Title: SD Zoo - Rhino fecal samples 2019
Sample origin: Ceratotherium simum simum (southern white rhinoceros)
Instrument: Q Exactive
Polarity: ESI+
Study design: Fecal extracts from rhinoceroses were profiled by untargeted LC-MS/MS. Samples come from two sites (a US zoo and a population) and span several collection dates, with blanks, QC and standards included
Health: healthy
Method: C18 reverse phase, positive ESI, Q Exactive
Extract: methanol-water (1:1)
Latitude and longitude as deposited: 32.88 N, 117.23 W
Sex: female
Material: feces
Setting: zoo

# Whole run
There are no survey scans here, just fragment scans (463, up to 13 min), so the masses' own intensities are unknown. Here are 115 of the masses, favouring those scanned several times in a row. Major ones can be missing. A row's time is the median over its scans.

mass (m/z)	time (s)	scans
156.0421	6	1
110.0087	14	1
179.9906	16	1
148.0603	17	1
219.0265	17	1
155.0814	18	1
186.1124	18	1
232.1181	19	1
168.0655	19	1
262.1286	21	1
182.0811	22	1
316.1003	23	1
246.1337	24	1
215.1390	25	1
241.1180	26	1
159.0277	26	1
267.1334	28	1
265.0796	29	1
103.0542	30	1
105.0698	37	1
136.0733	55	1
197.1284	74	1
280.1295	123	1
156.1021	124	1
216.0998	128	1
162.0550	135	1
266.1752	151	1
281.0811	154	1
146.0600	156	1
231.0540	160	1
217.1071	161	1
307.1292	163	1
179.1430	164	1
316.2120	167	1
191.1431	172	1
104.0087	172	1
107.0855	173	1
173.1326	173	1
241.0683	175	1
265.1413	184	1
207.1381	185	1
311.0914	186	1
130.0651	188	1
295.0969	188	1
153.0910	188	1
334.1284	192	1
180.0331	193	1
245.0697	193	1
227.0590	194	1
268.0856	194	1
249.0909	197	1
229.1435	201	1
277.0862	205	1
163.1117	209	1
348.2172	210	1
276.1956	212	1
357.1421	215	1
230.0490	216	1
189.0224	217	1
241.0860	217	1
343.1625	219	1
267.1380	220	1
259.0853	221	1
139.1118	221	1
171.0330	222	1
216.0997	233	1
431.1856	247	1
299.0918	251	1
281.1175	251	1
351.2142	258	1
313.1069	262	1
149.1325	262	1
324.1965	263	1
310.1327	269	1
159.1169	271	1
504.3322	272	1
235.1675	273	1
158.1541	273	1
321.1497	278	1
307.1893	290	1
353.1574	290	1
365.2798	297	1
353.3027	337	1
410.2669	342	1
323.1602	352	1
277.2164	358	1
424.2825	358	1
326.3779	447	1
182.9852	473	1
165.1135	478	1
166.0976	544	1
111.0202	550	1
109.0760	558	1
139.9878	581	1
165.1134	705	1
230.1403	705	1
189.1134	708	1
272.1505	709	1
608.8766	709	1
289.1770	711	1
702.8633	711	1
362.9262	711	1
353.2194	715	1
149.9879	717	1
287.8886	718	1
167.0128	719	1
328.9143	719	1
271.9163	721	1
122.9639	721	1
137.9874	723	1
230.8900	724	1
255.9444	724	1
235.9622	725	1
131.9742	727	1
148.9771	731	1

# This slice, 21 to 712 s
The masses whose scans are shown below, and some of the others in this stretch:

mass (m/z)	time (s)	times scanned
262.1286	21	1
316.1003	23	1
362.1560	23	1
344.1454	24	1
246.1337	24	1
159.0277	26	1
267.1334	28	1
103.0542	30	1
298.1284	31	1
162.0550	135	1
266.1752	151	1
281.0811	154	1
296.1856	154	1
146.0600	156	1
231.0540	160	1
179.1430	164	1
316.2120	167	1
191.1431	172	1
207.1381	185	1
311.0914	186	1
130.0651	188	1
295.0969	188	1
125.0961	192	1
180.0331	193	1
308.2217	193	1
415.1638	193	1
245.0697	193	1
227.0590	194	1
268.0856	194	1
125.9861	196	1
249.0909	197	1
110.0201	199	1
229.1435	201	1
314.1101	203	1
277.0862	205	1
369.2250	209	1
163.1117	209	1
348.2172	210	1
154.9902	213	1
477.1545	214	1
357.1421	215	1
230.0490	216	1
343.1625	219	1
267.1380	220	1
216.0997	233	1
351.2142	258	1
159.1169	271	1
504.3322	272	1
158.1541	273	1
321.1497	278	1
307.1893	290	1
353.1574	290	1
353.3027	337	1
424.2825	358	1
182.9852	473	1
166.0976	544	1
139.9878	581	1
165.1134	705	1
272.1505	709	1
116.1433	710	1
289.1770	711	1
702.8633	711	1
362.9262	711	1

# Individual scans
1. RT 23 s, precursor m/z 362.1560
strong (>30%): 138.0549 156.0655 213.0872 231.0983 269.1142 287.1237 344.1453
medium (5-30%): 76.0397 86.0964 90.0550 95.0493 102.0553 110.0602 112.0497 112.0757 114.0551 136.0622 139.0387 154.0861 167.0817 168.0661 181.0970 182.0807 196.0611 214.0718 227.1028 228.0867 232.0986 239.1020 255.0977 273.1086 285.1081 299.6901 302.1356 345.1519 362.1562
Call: Likely formula C14H23N3O8 ([M+H]+, ion C14H24N3O8+). Confidence 0.96.
Peaks:
- 362.1562 C14H24N3O8+ precursor
- 344.1453 C14H22N3O7+ loss of H2O
- 302.1356 C12H20N3O6+ loss of C2H4O2
- 287.1237 C12H19N2O6+ loss of C2H5NO2
- 285.1081 C12H17N2O6+ loss of C2H7NO2
- 273.1086 C11H17N2O6+ loss of C3H7NO2
- 269.1142 C12H17N2O5+ loss of C2H7NO3
- 255.0977 C11H15N2O5+ loss of C3H9NO3
- 239.1020 C11H15N2O4+ loss of C3H9NO4
- 231.0983 C9H15N2O5+ loss of C5H9NO3
- 228.0867 C10H14NO5+ loss of C4H10N2O3
- 227.1028 C10H15N2O4+ loss of C4H9NO4
- 214.0718 C9H12NO5+ loss of C5H12N2O3
- 213.0872 C9H13N2O4+ loss of C5H11NO4
- 196.0611 C9H10NO4+ loss of C5H14N2O4
- 182.0807 C9H12NO3+ loss of C5H12N2O5
- 181.0970 C9H13N2O2+ loss of C5H11NO6
- 168.0661 C8H10NO3+ loss of C6H14N2O5
- 167.0817 C8H11N2O2+ loss of C6H13NO6
- 156.0655 C7H10NO3+
- 154.0861 C8H12NO2+
- 139.0387 C7H7O3+
- 138.0549 C7H8NO2+
- 114.0551 C5H8NO2+
- 112.0757 C6H10NO+
- 112.0497 C4H6N3O+
- 110.0602 C6H8NO+
- 102.0553 C4H8NO2+
- 95.0493 C6H7O+
- 90.0550 C3H8NO2+
- 86.0964 C5H12N+
- 76.0397 C2H6NO2+

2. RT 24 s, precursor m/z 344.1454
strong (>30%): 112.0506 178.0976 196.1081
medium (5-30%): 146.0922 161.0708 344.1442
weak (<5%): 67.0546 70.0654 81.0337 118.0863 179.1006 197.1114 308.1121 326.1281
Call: Ion formula C14H22N3O7+; adduct and structure open. This ion alone may not settle the call. Confidence 0.93.
Peaks:
- 344.1442 C14H22N3O7+ precursor
- 196.1081 C9H14N3O2+ loss of C5H8O5
- 178.0976 C9H12N3O+ loss of C5H10O6
- 161.0708 C9H9N2O+ loss of C5H13NO6
- 146.0922 C5H12N3O2+ loss of C9H10O5
- 112.0506 C4H6N3O+
- 67.0546 C5H7+

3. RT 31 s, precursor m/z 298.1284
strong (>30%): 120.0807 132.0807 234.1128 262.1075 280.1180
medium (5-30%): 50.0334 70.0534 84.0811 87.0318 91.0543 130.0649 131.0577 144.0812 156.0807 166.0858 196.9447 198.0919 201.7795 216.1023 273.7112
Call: Likely formula C14H19NO6 ([M+H]+, ion C14H20NO6+). Confidence 0.96.
Peaks:
- 280.1180 C14H18NO5+ loss of H2O
- 262.1075 C14H16NO4+ loss of 2 H2O
- 234.1128 C13H16NO3+ loss of CH2O2 + H2O
- 216.1023 C13H14NO2+
- 198.0919 C13H12NO+
- 166.0858 C9H12NO2+ loss of C5H8O4
- 156.0807 C11H10N+
- 144.0812 C10H10N+ loss of C4H10O6
- 132.0807 C9H10N+ loss of C5H10O6
- 130.0649 C9H8N+ loss of C5H12O6
- 120.0807 C8H10N+ loss of C6H10O6
- 91.0543 C7H7+
- 84.0811 C5H10N+
Chance of each structure for C14H19NO6 [M+H]+:
- O=C(O)C(Cc1ccccc1)NCC1(O)OCC(O)C1O (0.24)
- O=C(O)C(Cc1ccccc1)NCC(=O)C(O)C(O)CO (0.19)
- other (0.57)

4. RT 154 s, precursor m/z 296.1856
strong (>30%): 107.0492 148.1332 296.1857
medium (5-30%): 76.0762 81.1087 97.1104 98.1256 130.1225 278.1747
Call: Likely formula C16H25NO4 ([M+H]+, ion C16H26NO4+). Confidence 0.97.
Peaks:
- 296.1857 C16H26NO4+ precursor
- 278.1747 C16H24NO3+ loss of H2O
- 148.1332 C7H18NO2+ loss of C9H8O2
- 130.1225 C7H16NO+ loss of C9H10O3
- 107.0492 C7H7O+ loss of C9H19NO3
- 76.0762 C3H10NO+

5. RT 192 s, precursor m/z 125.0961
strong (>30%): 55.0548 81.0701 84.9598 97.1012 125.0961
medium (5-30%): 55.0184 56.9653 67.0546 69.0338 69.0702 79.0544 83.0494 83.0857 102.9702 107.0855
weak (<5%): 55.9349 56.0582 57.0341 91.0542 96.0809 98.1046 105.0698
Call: Likely formula C8H12O ([M+H]+, ion C8H13O+). Confidence 0.79.
Peaks:
- 125.0961 C8H13O+ precursor
- 107.0855 C8H11+ loss of H2O
- 97.1012 C7H13+ loss of CO
- 83.0857 C6H11+ loss of C2H2O
- 83.0494 C5H7O+ loss of C3H6
- 81.0701 C6H9+ loss of C2H4O
- 79.0544 C6H7+ loss of C2H6O
- 69.0702 C5H9+ loss of C3H4O
- 69.0338 C4H5O+ loss of C4H8
- 67.0546 C5H7+ loss of C3H6O
- 55.0548 C4H7+ loss of C4H6O
- 55.0184 C3H3O+ loss of C5H10

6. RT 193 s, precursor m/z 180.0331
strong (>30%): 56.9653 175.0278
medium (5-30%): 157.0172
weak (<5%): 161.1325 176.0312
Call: Likely calcium adduct ion: CaC7H10NO2+. Confidence 0.60.

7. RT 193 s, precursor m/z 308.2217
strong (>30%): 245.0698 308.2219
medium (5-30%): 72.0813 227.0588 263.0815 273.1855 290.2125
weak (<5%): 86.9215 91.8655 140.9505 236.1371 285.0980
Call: Ion formula C18H30NO3+; adduct and structure open. A better scan would help confirm this.

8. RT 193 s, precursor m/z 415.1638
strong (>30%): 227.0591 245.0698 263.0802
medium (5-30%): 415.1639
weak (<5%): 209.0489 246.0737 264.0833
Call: Unassigned.

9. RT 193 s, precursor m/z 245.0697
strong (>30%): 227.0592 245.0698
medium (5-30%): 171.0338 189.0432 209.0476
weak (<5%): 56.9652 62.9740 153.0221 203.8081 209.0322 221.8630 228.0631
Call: Likely metal adduct ion. Confidence 0.92.

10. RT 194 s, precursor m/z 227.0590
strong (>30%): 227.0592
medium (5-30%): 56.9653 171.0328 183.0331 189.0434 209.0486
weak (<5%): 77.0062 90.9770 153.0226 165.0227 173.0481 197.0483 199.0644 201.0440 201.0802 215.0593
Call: Likely metal adduct ion. Confidence 0.97.

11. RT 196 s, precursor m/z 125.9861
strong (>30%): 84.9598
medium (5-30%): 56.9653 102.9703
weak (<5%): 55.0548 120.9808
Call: Likely calcium adduct ion: CaC3H4NO2+. Confidence 0.65.

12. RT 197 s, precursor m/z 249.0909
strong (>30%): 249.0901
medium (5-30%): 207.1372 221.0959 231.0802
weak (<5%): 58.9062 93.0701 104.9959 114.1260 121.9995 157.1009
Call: Likely formula C17H12O2 ([M+H]+, ion C17H13O2+). Confidence 0.79.
Peaks:
- 249.0901 C17H13O2+ precursor
- 231.0802 C17H11O+ loss of H2O
- 221.0959 C16H13O+ loss of CO

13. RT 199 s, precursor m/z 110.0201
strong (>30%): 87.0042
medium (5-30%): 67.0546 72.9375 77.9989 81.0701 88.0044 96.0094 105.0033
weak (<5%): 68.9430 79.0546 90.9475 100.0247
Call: Likely inorganic or metal-containing ion. A better scan would help confirm this. Confidence 0.90.

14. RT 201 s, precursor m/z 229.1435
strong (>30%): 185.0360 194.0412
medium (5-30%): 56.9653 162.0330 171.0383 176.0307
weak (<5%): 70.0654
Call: Best ion formula, uncertain: C12H21O4+. This ion alone may not settle the call. Some main peaks are unassigned, so the spectrum may be mixed.

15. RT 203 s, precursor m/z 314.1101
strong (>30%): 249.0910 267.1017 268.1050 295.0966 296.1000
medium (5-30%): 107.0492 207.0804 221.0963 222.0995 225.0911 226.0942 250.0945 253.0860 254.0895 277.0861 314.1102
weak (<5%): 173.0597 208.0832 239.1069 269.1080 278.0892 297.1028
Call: Best ion formula, uncertain: C18H17O5+. The selected precursor is its M+1 isotope peak. Confidence 0.71.

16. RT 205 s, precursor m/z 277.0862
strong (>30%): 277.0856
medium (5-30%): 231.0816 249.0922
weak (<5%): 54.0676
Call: [M+H]+ of C18H12O3; probably Tanshinone I, Cc1coc2c1C(=O)C(=O)c1c-2ccc2c(C)cccc12 or a near isomer. Confidence 0.88.
Peaks:
- 277.0856 C18H13O3+ precursor
- 249.0922 C17H13O2+ loss of CO
- 231.0816 C17H11O+ loss of CH2O2
Chance of each structure for C18H12O3 [M+H]+:
- Tanshinone I, Cc1coc2c1C(=O)C(=O)c1c-2ccc2c(C)cccc12 (0.48)
- 7-[2-(4-hydroxyphenyl)ethynyl]-2H-chromene-3-carbaldehyde, O=CC1=Cc2ccc(C#Cc3ccc(O)cc3)cc2OC1 (0.08)
- Isotanshinone II, Cc1coc2c1C(=O)C(=O)c1ccc3c(C)cccc3c1-2 (0.07)
- other (0.37)

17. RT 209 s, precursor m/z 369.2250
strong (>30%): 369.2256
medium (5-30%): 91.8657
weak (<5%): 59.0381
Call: Best ion formula, uncertain: C18H34NaO6+. A better scan would help confirm this.

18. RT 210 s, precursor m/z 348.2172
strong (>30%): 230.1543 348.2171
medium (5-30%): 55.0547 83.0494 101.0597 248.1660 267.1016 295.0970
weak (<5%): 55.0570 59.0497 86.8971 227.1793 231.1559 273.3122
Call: Best ion formula, uncertain: C20H30NO4+. Confidence 0.89.
Peaks:
- 348.2171 C20H30NO4+ precursor
- 230.1543 C15H20NO+ loss of C5H10O3
- 227.1793 C17H23+ loss of C3H7NO4
- 101.0597 C5H9O2+
- 83.0494 C5H7O+
- 59.0497 C3H7O+
- 55.0547 C4H7+
Chance of each structure for C20H30NO4 [M]+:
- O=C(O)CCCCCCCC=Cc1cccc[n+]1CCCCC(=O)O (in silico) (0.13)
- O=C(O)CCCCCCCC=Cc1ccc[n+](CCCCC(=O)O)c1 (in silico) (0.04)
- other (0.83)

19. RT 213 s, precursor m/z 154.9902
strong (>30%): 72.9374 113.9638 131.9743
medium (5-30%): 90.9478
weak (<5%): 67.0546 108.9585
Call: Likely inorganic or metal-containing ion. Confidence 0.80.

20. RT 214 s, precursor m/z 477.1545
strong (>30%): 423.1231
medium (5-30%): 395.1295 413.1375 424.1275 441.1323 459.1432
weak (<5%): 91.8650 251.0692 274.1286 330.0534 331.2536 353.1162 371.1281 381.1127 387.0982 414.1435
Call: Likely formula C27H24O8 ([M+H]+, ion C27H25O8+). Confidence 0.90.
Peaks:
- 459.1432 C27H23O7+ loss of H2O
- 441.1323 C27H21O6+ loss of 2 H2O
- 423.1231 C27H19O5+ loss of 3 H2O
- 413.1375 C26H21O5+ loss of CH2O2 + H2O
- 395.1295 C26H19O4+
- 353.1162 C24H17O3+ loss of C3H8O5

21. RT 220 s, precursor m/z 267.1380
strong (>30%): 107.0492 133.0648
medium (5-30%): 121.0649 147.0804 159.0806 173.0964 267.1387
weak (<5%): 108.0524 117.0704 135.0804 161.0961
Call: Ion formula C18H19O2+; adduct and structure open. Confidence 1.00.
Peaks:
- 267.1387 C18H19O2+ precursor
- 173.0964 C12H13O+ loss of C6H6O
- 159.0806 C11H11O+ loss of C7H8O
- 147.0804 C10H11O+ loss of C8H8O
- 133.0648 C9H9O+ loss of C9H10O
- 121.0649 C8H9O+ loss of C10H10O
- 107.0492 C7H7O+ loss of C11H12O

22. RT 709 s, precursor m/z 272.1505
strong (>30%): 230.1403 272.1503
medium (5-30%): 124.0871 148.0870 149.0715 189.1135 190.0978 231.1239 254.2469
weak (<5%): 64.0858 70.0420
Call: Ion formula C14H18N5O+; adduct and structure open. This ion alone may not settle the call. Confidence 0.97.
Peaks:
- 272.1503 C14H18N5O+ precursor
- 231.1239 C12H15N4O+ loss of C2H3N
- 230.1403 C12H16N5+ loss of C2H2O
- 190.0978 C10H12N3O+ loss of C4H6N2
- 189.1135 C10H13N4+ loss of C4H5NO
- 149.0715 C8H9N2O+ loss of C6H9N3
- 148.0870 C8H10N3+ loss of C6H8N2O
- 124.0871 C6H10N3+ loss of C8H8N2O

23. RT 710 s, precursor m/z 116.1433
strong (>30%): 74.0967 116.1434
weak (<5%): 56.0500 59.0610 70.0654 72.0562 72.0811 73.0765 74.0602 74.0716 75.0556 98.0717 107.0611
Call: Likely formula C7H17N ([M+H]+, ion C7H18N+). Confidence 0.91. Class: Organonitrogen compounds.
Peaks:
- 116.1434 C7H18N+ precursor
- 74.0967 C4H12N+ loss of C3H6

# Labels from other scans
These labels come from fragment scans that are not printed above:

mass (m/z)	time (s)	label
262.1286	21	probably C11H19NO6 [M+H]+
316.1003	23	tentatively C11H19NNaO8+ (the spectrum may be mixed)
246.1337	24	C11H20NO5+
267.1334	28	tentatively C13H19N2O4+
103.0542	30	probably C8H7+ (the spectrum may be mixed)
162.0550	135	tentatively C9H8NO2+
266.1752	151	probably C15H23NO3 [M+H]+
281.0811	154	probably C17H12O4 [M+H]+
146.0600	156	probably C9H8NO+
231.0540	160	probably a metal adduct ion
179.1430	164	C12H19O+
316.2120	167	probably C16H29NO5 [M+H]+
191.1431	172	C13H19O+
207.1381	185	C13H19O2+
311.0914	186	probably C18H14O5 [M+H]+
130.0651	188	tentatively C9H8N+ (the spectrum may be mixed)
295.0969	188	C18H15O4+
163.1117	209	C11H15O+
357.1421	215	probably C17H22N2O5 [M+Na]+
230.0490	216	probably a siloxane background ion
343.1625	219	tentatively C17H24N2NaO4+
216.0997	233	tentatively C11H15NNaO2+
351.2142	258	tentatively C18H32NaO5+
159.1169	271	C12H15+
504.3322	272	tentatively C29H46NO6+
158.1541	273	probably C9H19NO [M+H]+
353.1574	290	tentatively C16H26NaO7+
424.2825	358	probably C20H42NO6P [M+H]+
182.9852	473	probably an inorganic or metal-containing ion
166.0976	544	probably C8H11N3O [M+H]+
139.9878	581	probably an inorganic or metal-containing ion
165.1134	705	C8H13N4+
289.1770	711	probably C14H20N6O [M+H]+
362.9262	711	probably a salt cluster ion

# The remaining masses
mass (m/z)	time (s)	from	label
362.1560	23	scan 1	probably C14H23N3O8 [M+H]+
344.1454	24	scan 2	probably C14H22N3O7+
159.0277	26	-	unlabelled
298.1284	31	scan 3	probably C14H19NO6 [M+H]+
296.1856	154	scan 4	probably C16H25NO4 [M+H]+
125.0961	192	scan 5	probably C8H12O [M+H]+
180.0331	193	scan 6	probably a calcium adduct ion
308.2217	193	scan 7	probably C18H30NO3+
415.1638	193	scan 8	unlabelled
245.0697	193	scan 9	probably a metal adduct ion
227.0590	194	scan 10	probably a metal adduct ion
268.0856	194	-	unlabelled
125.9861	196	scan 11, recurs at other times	probably a calcium adduct ion (perhaps background, or a peak's tail)
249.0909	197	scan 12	probably C17H12O2 [M+H]+
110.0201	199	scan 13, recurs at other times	probably an inorganic or metal-containing ion (perhaps background, or a peak's tail)
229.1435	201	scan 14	tentatively C12H21O4+ (the spectrum may be mixed)
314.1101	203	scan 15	perhaps an isotope peak of C18H17O5+
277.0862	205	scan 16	likely Tanshinone I or an isomer, C18H12O3 [M+H]+
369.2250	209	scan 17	tentatively C18H34NaO6+
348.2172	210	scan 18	tentatively C20H30NO4+
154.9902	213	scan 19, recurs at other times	probably an inorganic or metal-containing ion (perhaps background, or a peak's tail)
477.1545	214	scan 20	probably C27H24O8 [M+H]+
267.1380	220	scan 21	C18H19O2+
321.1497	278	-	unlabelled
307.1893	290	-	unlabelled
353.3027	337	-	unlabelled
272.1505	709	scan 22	probably C14H18N5O+
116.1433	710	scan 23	probably C7H17N [M+H]+
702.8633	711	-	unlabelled